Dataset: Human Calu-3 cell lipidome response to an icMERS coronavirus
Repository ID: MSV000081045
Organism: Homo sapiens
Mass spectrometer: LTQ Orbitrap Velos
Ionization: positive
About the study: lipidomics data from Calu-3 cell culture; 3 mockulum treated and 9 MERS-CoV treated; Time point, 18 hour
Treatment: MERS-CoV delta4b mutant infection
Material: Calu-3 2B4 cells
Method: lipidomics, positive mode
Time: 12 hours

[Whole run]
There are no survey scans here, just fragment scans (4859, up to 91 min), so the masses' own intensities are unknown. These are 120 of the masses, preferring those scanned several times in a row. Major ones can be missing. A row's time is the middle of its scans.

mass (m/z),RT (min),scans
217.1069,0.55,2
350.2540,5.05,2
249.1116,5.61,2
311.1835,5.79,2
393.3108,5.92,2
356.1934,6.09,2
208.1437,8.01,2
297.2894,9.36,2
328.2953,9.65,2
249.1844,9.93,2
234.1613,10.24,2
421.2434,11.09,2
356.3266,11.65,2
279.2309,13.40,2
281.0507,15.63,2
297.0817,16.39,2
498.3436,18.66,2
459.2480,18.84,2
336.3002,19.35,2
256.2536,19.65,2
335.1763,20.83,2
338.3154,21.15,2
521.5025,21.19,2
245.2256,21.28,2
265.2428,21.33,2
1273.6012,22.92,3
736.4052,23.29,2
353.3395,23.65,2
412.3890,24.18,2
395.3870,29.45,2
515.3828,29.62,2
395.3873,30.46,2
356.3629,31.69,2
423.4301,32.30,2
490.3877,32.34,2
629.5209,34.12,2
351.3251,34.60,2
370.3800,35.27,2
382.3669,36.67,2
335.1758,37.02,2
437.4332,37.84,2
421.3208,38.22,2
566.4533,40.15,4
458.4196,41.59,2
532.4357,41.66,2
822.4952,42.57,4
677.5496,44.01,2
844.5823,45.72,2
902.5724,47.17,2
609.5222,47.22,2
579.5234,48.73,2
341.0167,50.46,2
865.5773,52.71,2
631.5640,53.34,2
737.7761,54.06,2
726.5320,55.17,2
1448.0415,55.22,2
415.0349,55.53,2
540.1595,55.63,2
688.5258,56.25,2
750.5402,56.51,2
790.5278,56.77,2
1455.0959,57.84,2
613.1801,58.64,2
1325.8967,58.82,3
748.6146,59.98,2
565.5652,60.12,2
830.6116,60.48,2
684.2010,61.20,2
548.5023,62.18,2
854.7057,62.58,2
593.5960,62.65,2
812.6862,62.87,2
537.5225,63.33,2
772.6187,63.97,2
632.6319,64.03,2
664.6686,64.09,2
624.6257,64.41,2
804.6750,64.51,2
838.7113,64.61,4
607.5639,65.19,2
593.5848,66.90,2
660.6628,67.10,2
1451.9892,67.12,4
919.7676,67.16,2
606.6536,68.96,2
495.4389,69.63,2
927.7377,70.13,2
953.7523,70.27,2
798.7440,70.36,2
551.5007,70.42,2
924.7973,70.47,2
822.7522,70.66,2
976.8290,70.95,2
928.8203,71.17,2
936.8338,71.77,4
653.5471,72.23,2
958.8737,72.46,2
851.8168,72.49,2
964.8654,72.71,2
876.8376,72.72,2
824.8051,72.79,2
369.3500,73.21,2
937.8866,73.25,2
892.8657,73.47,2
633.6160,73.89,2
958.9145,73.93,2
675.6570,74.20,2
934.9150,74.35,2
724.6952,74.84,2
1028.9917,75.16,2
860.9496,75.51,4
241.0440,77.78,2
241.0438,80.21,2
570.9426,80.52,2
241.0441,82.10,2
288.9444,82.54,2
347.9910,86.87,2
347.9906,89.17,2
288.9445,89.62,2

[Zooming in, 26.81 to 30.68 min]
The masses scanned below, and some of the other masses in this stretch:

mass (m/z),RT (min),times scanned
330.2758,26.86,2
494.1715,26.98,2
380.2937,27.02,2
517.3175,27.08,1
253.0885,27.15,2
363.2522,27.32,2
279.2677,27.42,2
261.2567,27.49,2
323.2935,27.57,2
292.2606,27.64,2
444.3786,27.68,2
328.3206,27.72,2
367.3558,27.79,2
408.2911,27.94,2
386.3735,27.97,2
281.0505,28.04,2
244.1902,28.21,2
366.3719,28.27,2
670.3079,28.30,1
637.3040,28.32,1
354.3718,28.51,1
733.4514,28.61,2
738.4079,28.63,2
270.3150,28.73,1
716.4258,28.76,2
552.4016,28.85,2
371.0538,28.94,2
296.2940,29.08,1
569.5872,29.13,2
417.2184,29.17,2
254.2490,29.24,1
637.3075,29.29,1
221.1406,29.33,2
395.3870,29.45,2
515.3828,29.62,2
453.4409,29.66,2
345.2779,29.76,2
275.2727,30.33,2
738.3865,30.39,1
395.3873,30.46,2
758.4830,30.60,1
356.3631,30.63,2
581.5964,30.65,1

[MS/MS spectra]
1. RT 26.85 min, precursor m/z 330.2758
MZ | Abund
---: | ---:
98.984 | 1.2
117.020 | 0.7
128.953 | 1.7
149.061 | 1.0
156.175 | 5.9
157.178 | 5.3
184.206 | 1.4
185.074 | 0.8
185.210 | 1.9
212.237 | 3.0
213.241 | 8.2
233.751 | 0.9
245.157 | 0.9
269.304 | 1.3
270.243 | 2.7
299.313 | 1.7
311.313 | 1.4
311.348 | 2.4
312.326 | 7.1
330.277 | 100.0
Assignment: Ion formula C20H37NNaO+; adduct and structure open. This ion alone may not settle the call.

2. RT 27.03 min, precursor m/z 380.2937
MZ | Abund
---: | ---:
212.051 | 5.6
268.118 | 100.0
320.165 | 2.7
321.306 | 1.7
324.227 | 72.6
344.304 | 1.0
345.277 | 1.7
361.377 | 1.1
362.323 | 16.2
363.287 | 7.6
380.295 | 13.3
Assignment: Ion formula C26H38NO+; adduct and structure open. A better scan would help confirm this. Much of the strong signal is not assigned to this ion.

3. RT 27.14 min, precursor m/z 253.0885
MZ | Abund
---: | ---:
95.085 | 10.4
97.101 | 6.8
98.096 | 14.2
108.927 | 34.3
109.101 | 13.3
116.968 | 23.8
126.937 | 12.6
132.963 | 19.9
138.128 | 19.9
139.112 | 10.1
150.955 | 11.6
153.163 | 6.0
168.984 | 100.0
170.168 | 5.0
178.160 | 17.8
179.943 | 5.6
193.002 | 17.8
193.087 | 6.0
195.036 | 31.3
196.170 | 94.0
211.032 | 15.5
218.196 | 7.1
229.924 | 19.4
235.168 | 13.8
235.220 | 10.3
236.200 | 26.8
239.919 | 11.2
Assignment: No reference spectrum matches. No formula scored well. Low-mass fragments fit 139.112 C9H15O+, 109.101 C8H13+, 97.101 C7H13+, 95.085 C7H11+.

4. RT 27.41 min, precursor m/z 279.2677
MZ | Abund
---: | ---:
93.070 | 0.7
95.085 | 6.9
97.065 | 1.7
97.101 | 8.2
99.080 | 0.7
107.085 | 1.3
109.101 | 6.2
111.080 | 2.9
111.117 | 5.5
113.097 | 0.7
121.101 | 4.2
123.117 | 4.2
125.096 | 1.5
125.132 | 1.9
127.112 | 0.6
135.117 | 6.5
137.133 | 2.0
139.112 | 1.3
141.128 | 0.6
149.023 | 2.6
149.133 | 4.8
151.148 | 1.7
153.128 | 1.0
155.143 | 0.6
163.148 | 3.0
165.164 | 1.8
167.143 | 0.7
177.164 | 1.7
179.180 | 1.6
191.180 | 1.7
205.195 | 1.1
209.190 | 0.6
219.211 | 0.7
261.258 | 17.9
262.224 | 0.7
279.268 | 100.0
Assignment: A weak lead: FA 19:1, C19H36O2, [M+H-H2O]+.

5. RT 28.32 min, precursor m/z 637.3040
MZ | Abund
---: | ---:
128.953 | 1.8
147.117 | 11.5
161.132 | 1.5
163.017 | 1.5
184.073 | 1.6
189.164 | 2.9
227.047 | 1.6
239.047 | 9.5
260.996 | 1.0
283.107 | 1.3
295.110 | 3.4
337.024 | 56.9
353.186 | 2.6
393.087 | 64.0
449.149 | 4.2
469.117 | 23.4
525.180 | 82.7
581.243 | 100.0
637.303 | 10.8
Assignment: Tentative composition C33H51O8P2+.
Possible structures for C33H50O8P2 [M+H]+ (probability): 0.28 CC(C)(C)c1ccc(OP2(=O)OCC3(CO2)COP(=O)(Oc2ccc(C(C)(C)C)cc2C(C)(C)C)OC3)c(C(C)(C)C)c1 | 0.72 other

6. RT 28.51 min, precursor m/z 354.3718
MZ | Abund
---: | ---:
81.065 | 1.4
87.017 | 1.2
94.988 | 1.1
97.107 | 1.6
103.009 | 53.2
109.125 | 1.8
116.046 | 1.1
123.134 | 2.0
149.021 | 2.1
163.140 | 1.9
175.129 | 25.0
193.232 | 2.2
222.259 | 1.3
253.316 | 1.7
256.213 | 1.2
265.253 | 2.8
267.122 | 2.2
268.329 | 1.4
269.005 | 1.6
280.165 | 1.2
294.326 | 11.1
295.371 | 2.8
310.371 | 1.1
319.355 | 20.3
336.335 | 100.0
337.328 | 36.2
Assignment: Tentative composition C23H48NO+. This ion alone may not settle the call. Much of the strong signal is not assigned to this ion.

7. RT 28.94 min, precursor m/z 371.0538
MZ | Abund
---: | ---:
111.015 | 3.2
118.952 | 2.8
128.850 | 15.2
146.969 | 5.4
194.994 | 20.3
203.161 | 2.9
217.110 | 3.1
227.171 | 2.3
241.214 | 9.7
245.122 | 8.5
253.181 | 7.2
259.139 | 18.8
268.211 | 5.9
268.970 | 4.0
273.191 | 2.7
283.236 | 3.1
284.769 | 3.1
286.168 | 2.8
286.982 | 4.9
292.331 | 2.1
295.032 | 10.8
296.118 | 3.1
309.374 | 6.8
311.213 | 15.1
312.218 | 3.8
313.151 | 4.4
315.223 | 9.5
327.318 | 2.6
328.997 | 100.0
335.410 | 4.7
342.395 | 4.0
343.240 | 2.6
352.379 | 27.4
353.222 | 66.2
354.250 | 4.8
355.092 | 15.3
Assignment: Likely metal adduct ion. A better scan would help confirm this.

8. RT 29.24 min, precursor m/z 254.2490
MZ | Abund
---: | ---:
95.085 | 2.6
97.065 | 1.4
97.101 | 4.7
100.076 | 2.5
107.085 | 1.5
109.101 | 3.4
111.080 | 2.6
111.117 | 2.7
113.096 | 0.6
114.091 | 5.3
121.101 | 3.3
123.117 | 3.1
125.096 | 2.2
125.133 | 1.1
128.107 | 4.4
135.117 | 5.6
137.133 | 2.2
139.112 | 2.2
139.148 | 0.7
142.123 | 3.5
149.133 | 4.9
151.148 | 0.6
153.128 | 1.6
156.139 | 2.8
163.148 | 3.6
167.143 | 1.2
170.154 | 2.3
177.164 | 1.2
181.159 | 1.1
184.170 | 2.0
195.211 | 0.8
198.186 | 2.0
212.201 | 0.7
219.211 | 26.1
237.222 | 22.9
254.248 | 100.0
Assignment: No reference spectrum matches. No formula scored well. Low-mass fragments fit 142.123 C8H16NO+, 128.107 C7H14NO+, 114.091 C6H12NO+, 109.101 C8H13+, 97.101 C7H13+.

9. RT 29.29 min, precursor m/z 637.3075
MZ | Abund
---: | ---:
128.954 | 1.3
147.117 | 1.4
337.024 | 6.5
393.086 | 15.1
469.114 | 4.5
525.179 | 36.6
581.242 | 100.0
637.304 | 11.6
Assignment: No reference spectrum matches. Ranked ion formulas (unconfirmed): C29H49O15+ 0.28.

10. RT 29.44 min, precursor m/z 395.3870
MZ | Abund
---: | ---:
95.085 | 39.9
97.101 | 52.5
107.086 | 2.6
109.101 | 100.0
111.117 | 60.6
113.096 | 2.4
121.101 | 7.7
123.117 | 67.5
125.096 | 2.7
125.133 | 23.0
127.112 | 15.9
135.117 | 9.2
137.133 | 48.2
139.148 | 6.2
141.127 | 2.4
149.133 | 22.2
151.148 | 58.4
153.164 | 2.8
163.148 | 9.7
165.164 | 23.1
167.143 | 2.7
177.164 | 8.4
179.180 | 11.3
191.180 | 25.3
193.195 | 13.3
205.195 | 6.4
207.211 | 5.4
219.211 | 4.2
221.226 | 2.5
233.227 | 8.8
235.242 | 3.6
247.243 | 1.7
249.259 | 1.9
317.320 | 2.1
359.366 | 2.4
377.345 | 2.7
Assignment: C26H51O2+; most likely C26H50O2 as [M+H]+. No structure assigned.

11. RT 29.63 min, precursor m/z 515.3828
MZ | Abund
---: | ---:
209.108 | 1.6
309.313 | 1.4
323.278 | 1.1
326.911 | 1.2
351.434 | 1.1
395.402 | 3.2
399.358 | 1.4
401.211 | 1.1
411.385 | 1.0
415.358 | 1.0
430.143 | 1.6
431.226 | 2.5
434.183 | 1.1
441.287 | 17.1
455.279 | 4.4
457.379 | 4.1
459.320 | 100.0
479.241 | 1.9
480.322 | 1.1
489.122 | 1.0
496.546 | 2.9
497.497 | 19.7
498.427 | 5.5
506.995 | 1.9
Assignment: Tentative composition C31H51N2O4+.

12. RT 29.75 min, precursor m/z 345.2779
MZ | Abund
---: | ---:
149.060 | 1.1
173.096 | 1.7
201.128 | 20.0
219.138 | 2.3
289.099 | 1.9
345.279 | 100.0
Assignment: Ion formula C23H37O2+; adduct and structure open.

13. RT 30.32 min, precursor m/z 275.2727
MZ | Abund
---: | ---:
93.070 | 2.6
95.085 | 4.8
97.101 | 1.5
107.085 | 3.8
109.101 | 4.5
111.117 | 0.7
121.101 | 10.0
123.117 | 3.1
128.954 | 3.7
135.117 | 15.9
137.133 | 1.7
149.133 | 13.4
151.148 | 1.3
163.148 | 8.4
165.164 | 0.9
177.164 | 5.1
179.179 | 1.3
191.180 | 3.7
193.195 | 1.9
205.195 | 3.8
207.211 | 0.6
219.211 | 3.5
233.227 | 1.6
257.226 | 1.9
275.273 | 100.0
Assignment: Ion formula C20H35+; adduct and structure open. Likely class: Unsaturated hydrocarbons.

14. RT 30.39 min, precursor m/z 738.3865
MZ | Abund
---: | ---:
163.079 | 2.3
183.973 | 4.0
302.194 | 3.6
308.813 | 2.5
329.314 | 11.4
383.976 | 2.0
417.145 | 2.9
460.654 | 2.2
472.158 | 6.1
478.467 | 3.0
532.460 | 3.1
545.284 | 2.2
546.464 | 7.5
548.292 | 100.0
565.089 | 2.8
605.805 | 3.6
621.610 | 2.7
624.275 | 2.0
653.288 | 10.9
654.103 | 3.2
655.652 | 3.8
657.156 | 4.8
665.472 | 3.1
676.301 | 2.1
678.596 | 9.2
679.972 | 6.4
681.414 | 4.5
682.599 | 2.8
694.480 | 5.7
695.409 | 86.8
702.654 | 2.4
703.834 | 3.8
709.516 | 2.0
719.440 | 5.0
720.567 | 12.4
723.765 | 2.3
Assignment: Tentatively Antioxidant TH-1790, Cc1cc(C(C)(C)C)c(O)c(C)c1Cn1c(=O)n(Cc2c(C)cc(C(C)(C)C)c(O)c2C)c(=O)n(Cc2c(C)cc(C(C)(C)C)c(O)c2C)c1=O (C42H57N3O6, [M+K]+). This ion alone may not settle the call.

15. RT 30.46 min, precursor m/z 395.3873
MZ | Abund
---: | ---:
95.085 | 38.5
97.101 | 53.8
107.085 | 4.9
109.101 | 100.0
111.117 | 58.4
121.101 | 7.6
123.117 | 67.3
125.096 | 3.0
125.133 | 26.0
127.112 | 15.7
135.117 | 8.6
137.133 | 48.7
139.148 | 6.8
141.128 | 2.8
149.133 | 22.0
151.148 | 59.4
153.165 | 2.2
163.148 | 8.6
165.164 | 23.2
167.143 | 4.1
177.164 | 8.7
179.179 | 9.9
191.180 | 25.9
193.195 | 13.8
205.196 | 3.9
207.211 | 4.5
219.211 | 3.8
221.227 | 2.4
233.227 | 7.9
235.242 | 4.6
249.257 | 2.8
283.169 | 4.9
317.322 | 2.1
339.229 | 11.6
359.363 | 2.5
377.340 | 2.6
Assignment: C26H51O2+; most likely C26H50O2 as [M+H]+. No structure assigned.

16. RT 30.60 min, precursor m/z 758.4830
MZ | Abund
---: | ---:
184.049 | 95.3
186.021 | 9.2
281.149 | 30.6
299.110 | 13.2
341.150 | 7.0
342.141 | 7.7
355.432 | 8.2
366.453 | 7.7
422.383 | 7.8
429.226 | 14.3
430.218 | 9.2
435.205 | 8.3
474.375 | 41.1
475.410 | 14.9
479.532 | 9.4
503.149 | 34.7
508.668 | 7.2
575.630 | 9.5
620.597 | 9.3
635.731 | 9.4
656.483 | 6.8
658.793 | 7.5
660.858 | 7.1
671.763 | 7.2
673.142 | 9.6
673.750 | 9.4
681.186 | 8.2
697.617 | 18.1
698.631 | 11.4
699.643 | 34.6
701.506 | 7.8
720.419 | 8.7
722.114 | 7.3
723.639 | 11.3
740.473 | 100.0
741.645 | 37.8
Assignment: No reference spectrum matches. No formula scored well. Losses from the precursor: H2O to 740.473.

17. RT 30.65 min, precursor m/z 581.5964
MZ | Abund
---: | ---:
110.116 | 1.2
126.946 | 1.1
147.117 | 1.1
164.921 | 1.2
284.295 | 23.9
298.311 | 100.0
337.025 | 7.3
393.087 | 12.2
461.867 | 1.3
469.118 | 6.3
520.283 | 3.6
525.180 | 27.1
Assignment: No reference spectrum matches. Ranked ion formulas (unconfirmed): C37H77N2O2+ 0.26.

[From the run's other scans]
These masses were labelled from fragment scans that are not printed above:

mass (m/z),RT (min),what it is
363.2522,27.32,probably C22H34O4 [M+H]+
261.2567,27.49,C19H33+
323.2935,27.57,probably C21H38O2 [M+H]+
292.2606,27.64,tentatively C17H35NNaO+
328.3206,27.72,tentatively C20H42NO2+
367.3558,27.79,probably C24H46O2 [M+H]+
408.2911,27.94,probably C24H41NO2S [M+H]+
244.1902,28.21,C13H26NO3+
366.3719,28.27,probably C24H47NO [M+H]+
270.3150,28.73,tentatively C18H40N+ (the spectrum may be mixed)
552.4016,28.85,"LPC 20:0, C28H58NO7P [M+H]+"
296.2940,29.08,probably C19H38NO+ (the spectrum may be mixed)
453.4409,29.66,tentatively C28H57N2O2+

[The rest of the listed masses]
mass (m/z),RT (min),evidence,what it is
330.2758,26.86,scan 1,probably C20H37NNaO+
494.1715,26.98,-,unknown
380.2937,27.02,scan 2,probably C26H38NO+ (the spectrum may be mixed)
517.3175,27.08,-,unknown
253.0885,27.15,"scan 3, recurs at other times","unknown (perhaps background, or a peak's tail)"
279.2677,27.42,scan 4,"tentatively FA 19:1, C19H36O2 [M+H-H2O]+"
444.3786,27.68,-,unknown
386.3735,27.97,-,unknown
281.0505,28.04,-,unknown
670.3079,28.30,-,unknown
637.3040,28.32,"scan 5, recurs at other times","tentatively C33H51O8P2+ (perhaps background, or a peak's tail)"
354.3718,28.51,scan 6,tentatively C23H48NO+ (the spectrum may be mixed)
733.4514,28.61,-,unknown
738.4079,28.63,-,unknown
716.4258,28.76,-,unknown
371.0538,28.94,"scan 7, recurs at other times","probably a metal adduct ion (perhaps background, or a peak's tail)"
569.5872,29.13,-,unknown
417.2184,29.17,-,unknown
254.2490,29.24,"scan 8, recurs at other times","unknown (perhaps background, or a peak's tail)"
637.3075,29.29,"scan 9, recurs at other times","unknown (perhaps background, or a peak's tail)"
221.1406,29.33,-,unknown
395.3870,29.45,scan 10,probably C26H50O2 [M+H]+
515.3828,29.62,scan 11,tentatively C31H51N2O4+
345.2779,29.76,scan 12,C23H37O2+
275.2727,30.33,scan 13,C20H35+
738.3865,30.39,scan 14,"tentatively Antioxidant TH-1790, C42H57N3O6 [M+K]+, usually a lab contaminant"
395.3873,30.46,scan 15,probably C26H50O2 [M+H]+
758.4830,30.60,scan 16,unknown
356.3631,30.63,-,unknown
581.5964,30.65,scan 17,unknown